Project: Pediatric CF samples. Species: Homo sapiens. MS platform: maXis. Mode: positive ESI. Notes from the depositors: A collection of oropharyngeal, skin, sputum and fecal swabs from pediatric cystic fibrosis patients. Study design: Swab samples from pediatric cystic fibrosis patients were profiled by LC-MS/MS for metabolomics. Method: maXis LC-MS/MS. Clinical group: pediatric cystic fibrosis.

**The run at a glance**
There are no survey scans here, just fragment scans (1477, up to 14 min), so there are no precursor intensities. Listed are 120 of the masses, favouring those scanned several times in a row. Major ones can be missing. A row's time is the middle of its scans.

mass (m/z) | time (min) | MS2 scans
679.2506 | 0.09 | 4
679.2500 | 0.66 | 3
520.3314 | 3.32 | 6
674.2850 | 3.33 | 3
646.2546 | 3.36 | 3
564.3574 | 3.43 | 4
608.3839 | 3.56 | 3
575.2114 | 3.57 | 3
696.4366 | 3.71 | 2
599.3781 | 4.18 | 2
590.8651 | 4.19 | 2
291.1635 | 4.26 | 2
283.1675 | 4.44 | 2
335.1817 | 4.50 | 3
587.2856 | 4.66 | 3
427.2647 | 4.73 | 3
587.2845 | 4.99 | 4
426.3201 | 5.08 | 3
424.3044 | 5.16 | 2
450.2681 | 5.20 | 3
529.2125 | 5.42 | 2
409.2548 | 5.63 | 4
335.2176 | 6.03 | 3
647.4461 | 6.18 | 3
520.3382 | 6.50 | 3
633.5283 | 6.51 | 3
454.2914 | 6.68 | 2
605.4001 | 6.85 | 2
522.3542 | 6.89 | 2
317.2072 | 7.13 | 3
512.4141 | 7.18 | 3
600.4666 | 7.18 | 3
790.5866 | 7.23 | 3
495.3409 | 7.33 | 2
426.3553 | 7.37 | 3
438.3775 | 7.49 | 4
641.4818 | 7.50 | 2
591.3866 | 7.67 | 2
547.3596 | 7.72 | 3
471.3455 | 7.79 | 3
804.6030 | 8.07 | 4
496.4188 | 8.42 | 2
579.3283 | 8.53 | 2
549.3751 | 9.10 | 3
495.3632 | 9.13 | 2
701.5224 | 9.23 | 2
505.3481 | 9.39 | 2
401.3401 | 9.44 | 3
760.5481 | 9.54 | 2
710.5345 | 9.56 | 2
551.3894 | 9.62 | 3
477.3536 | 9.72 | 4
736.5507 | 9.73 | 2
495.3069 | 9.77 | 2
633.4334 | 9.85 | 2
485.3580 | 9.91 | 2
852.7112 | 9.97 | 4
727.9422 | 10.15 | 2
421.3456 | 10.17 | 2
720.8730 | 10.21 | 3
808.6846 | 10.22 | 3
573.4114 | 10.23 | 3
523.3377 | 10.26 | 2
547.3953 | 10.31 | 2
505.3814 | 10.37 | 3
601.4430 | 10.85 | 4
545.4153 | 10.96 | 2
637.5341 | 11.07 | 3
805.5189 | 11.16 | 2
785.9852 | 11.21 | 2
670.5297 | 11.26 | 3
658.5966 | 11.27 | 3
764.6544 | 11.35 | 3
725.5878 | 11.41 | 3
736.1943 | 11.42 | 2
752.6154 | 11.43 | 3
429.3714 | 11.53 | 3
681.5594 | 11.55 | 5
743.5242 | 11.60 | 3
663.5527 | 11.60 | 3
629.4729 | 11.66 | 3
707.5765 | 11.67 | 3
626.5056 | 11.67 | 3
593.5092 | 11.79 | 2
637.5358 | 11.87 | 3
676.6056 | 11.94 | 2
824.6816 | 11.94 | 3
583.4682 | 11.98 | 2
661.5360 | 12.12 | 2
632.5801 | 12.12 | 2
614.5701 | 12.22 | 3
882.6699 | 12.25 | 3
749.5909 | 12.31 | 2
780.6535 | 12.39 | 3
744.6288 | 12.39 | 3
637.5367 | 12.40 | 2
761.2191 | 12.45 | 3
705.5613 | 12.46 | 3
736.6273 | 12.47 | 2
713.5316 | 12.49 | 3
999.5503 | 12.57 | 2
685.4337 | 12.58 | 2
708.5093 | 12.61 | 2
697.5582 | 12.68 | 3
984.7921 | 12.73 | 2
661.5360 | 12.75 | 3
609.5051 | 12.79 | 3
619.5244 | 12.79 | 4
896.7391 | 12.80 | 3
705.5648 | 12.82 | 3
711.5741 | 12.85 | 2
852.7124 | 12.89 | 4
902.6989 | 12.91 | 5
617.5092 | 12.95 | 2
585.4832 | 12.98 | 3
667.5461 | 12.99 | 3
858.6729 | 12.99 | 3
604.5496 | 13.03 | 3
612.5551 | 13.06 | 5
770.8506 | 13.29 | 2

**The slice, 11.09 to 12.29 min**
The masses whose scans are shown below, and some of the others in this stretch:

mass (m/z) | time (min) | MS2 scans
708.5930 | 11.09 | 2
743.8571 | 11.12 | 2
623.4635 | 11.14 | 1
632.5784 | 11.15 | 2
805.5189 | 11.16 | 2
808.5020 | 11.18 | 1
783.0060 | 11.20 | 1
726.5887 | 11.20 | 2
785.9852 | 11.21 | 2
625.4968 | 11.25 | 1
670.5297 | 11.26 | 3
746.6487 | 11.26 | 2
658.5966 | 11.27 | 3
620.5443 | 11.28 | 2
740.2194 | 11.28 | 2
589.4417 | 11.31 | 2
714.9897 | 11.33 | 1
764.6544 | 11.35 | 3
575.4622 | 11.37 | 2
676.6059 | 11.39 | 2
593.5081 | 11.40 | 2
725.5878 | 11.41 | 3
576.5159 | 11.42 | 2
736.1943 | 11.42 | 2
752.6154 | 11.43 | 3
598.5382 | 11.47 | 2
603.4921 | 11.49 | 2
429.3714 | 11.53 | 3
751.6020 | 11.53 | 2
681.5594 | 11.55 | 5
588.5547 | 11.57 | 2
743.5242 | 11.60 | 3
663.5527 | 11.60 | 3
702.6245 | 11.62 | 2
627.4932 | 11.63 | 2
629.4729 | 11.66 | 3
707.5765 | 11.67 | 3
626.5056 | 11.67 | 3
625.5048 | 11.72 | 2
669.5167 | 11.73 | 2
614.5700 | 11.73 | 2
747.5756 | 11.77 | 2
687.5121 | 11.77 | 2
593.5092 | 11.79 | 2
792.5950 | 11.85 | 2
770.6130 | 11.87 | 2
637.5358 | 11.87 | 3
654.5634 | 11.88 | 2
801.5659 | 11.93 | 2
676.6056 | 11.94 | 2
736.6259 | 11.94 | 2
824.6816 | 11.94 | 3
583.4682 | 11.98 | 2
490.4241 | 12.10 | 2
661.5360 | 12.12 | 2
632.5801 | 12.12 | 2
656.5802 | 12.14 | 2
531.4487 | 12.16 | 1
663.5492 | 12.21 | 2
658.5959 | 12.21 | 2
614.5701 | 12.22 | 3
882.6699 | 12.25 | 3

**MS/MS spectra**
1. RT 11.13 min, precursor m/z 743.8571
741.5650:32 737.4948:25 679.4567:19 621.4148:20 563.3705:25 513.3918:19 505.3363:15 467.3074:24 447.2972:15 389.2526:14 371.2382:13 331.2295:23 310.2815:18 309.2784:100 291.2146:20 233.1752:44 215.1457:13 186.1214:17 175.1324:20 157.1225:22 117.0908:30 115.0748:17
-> Low-mass fragments fit 157.1225 C9H17O2+, 117.0908 C6H13O2+. No formula scored well. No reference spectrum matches.

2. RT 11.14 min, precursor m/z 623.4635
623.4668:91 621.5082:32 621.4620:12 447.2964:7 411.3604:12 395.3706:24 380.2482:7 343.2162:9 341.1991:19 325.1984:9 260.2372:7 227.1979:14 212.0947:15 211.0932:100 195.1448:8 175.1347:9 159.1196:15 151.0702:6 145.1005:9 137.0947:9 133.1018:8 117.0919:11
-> Ion formula probably C38H64NaO5+. This ion alone may not settle the call.

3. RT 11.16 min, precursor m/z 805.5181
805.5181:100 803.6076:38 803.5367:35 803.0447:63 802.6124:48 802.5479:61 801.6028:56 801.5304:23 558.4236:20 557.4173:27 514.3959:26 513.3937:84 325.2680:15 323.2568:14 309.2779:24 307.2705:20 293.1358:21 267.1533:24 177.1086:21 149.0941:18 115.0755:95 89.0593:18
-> Low-mass fragments fit 115.0755 C6H11O2+, 89.0593 C4H9O2+. Often a marker: 89.0593 (polyethylene glycol unit); isomers are possible. No formula scored well. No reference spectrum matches.

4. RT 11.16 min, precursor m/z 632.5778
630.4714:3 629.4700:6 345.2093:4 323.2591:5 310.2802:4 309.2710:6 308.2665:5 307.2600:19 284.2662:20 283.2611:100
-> Composition C37H78NO6+; not identified further. A better scan would help confirm this.

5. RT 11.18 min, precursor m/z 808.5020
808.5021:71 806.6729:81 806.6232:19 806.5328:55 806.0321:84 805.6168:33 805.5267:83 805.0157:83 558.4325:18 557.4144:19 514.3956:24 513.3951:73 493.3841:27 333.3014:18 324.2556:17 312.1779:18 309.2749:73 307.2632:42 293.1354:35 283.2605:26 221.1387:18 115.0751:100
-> Low-mass fragments fit 115.0751 C6H11O2+. No formula scored well. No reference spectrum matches.

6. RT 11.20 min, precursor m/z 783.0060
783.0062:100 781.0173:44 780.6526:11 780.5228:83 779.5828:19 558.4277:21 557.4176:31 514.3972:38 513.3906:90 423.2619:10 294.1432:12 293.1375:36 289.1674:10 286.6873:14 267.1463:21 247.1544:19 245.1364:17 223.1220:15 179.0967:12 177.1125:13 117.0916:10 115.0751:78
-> Low-mass fragments fit 117.0916 C6H13O2+, 115.0751 C6H11O2+. No formula scored well. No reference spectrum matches.

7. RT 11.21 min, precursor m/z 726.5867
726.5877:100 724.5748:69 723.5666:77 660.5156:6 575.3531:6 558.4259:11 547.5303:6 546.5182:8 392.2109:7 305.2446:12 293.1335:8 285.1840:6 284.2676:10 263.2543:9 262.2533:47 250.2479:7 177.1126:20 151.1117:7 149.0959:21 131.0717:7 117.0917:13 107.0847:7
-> Ion formula probably C42H80NO8+.

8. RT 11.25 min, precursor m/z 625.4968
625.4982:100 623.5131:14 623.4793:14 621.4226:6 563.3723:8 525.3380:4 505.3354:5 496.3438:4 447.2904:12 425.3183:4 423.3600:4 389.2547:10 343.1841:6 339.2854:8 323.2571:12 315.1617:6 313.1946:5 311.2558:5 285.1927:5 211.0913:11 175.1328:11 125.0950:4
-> Ion formula probably C35H70NaO7+. This ion alone may not settle the call.

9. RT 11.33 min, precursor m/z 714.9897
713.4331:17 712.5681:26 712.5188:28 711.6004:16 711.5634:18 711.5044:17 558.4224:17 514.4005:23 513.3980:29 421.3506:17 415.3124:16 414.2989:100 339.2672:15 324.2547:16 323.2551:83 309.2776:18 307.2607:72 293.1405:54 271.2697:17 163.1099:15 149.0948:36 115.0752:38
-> Low-mass fragments fit 115.0752 C6H11O2+. No formula scored well. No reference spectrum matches.

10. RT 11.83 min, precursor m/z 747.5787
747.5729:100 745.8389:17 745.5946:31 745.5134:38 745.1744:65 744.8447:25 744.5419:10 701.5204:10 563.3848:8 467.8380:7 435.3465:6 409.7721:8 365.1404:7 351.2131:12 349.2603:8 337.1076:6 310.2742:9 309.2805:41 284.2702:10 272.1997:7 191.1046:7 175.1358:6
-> No formula scored well. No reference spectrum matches.

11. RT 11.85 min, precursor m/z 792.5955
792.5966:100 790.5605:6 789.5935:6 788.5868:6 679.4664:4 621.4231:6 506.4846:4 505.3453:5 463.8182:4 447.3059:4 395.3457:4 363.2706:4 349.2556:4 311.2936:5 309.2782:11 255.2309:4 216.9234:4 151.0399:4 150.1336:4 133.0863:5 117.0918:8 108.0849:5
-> Ion formula probably C44H83NNaO9+. This ion alone may not settle the call.

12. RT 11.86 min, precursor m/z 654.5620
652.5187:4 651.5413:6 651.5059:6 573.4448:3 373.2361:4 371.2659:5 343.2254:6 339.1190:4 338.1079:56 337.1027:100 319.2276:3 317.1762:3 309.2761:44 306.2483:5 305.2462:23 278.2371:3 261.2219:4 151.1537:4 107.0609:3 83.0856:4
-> Composition C37H77NNaO6+; not identified further. This ion alone may not settle the call.

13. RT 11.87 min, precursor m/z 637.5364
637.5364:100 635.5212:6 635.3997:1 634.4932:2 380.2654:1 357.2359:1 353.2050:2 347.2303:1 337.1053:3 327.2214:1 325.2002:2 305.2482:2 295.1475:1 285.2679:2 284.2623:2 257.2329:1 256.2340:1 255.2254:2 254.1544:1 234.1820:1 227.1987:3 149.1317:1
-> Ion formula probably C37H74NaO6+. This ion alone may not settle the call.

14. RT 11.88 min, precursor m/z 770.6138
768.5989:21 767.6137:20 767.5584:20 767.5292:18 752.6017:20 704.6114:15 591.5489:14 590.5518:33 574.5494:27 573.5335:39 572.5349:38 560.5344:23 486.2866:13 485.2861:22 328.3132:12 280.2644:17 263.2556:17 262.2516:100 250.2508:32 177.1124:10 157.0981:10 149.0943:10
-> Ion C44H84NO9+, likely [M+H]+ of C44H83NO9; structure open. (p = 0.81).
Peak formulas, by exact mass: 262.2516 = C18H32N+; 280.2644 = C18H34NO+; 328.3132 = C24H40+•; 590.5518 = C38H72NO3+ (C6H12O6 lost); 591.5489 = C42H71O+; 752.6017 = C44H82NO8+ (H2O lost)

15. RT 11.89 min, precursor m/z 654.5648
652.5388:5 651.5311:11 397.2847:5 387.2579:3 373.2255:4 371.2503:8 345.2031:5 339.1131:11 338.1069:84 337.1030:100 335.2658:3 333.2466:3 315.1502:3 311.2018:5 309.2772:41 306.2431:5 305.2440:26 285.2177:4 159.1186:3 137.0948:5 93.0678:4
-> Ion formula probably C37H77NNaO6+. This ion alone may not settle the call.

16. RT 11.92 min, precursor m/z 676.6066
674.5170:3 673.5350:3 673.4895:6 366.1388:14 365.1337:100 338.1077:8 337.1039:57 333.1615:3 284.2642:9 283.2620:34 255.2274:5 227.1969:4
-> Ion formula probably C39H82NO7+.

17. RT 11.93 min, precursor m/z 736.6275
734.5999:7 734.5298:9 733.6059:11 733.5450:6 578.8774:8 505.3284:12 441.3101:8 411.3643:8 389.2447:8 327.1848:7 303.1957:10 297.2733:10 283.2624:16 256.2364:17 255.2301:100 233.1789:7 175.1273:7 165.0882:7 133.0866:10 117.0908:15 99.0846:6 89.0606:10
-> Low-mass fragments fit 117.0908 C6H13O2+. No formula scored well. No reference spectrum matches.

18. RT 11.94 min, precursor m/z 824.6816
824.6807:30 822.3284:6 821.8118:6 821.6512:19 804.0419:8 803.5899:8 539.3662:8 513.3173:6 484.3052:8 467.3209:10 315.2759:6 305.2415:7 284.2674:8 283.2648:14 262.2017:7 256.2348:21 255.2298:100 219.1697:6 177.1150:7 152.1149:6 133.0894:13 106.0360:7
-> No formula scored well. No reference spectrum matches.

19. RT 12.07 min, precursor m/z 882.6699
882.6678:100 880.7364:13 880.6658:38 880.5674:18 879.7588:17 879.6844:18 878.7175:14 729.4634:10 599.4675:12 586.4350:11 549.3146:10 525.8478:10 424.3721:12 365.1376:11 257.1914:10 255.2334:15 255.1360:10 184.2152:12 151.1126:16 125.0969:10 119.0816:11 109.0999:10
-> Low-mass fragments fit 119.0816 C4H11N2O2+. No formula scored well. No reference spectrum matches.

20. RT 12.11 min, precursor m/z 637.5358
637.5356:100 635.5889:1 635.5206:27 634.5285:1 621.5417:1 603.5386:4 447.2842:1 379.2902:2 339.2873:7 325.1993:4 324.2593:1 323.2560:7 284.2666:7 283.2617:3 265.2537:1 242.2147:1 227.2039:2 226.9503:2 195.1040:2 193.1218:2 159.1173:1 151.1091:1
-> Ion formula probably C39H73O6+. A better scan would help confirm this.

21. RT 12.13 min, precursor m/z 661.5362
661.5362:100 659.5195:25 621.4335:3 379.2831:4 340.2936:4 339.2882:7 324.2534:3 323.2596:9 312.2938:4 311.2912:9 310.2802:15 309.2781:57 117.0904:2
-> Ion formula probably C39H74NaO6+.
Peak formulas, by exact mass: 309.2781 = C20H37O2+; 339.2882 = C21H39O3+; 661.5362 = C39H74NaO6+ precursor

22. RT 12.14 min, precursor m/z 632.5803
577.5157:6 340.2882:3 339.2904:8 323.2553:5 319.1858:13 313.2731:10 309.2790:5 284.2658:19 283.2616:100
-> [M+NH4]+ of C37H74O6; a weak lead is CCCCCCCCCCCCCCCC(=O)OCCOCCOCCOCCOCCCCCCCCCCCCC or something close to it. (p = 0.51). Likely class: Fatty Acyls.
Possible structures for C37H74O6 [M+NH4]+ (probability): CCCCCCCCCCCCCCCC(=O)OCCOCCOCCOCCOCCCCCCCCCCCCC 39%; not listed 61%
Peak formulas, by exact mass: 283.2616 = C18H35O2+; 309.2790 = C20H37O2+; 313.2731 = C19H37O3+; 339.2904 = C21H39O3+

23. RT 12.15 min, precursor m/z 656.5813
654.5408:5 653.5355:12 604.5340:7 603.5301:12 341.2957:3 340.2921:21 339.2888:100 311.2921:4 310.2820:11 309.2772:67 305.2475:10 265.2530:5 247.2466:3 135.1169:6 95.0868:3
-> Ion formula probably C39H78NO6+.
Peak formulas, by exact mass: 135.1169 = C10H15+; 265.2530 = C18H33O+; 305.2475 = C20H33O2+; 309.2772 = C20H37O2+; 339.2888 = C21H39O3+

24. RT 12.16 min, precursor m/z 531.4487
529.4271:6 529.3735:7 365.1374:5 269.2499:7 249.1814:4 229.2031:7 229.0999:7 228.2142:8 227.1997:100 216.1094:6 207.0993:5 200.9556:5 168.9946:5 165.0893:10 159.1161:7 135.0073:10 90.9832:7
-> Low-mass fragments fit 159.1161 C12H15+. Candidate ion formulas, none certain: C33H59N2O3+, score 0.18. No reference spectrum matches.

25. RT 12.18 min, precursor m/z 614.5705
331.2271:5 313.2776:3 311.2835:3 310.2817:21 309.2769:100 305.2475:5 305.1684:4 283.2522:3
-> Ion formula probably C37H76NO5+.
Peak formulas, by exact mass: 305.2475 = C20H33O2+; 309.2769 = C20H37O2+

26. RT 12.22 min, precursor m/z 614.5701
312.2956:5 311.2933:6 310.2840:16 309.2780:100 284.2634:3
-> Ion C37H76NO5+, likely [M+NH4]+ of C37H72O5; structure open. (p = 0.79).
Peak formulas, by exact mass: 309.2780 = C20H37O2+; 311.2933 = C20H39O2+

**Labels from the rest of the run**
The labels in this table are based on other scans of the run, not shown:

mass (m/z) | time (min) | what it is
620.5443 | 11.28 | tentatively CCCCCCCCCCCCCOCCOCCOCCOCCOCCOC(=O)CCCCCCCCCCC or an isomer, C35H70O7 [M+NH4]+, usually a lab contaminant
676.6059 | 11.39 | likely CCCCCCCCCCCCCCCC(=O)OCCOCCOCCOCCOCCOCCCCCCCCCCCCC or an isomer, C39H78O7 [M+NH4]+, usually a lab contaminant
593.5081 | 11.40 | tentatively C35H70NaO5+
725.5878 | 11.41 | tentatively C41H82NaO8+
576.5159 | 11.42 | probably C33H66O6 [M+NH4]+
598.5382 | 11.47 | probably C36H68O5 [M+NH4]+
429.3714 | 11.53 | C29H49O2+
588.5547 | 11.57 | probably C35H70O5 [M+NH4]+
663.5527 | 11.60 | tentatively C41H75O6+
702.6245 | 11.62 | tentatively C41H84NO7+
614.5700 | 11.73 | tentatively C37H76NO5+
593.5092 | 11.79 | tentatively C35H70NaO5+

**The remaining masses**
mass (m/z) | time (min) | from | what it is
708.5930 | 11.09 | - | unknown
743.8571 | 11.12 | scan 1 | unknown
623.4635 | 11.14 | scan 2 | tentatively C38H64NaO5+
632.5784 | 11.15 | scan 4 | probably C37H78NO6+
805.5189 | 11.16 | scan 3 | unknown
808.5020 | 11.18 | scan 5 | unknown
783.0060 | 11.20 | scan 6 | unknown
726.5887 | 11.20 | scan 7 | tentatively C42H80NO8+
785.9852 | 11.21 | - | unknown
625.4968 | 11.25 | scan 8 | tentatively C35H70NaO7+
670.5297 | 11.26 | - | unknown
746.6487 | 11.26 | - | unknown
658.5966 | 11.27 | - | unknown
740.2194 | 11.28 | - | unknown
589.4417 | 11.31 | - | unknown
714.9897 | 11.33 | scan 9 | unknown
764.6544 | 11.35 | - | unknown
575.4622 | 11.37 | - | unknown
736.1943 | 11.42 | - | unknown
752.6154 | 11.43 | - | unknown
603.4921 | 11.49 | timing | probably [M+Na]+ of the molecule that gives 598.5382 (C36H68O5)
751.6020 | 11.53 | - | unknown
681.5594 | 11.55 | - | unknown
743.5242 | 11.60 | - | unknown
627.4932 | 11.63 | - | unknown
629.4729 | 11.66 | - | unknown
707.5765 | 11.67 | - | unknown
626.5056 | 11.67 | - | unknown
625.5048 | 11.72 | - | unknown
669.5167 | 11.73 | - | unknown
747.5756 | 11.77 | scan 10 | unknown
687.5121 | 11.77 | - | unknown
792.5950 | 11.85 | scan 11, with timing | probably [M+Na]+ of the molecule that gives 770.6130 (C44H83NO9)
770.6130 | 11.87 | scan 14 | probably C44H83NO9 [M+H]+
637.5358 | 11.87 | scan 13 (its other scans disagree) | tentatively C37H74NaO6+
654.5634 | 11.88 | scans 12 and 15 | probably C37H77NNaO6+
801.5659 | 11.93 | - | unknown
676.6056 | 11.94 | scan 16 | tentatively C39H82NO7+
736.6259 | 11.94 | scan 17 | unknown
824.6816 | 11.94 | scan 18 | unknown
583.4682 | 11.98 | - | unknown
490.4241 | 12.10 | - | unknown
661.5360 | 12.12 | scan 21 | tentatively C39H74NaO6+
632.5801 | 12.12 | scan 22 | tentatively CCCCCCCCCCCCCCCC(=O)OCCOCCOCCOCCOCCCCCCCCCCCCC or an isomer, C37H74O6 [M+NH4]+, usually a lab contaminant
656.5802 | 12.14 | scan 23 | tentatively C39H78NO6+
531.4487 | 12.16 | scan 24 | unknown
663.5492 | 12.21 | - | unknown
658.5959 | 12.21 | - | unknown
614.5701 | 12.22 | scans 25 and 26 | probably C37H72O5 [M+NH4]+
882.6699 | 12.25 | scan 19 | unknown

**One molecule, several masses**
- At 11.47 min, 2 masses probably come from one molecule, C36H68O5: 598.5382 [M+NH4]+ and 603.4921 [M+Na]+.
- At 11.87 min, 2 masses probably come from one molecule, C44H83NO9: 770.6130 [M+H]+ and 792.5950 [M+Na]+.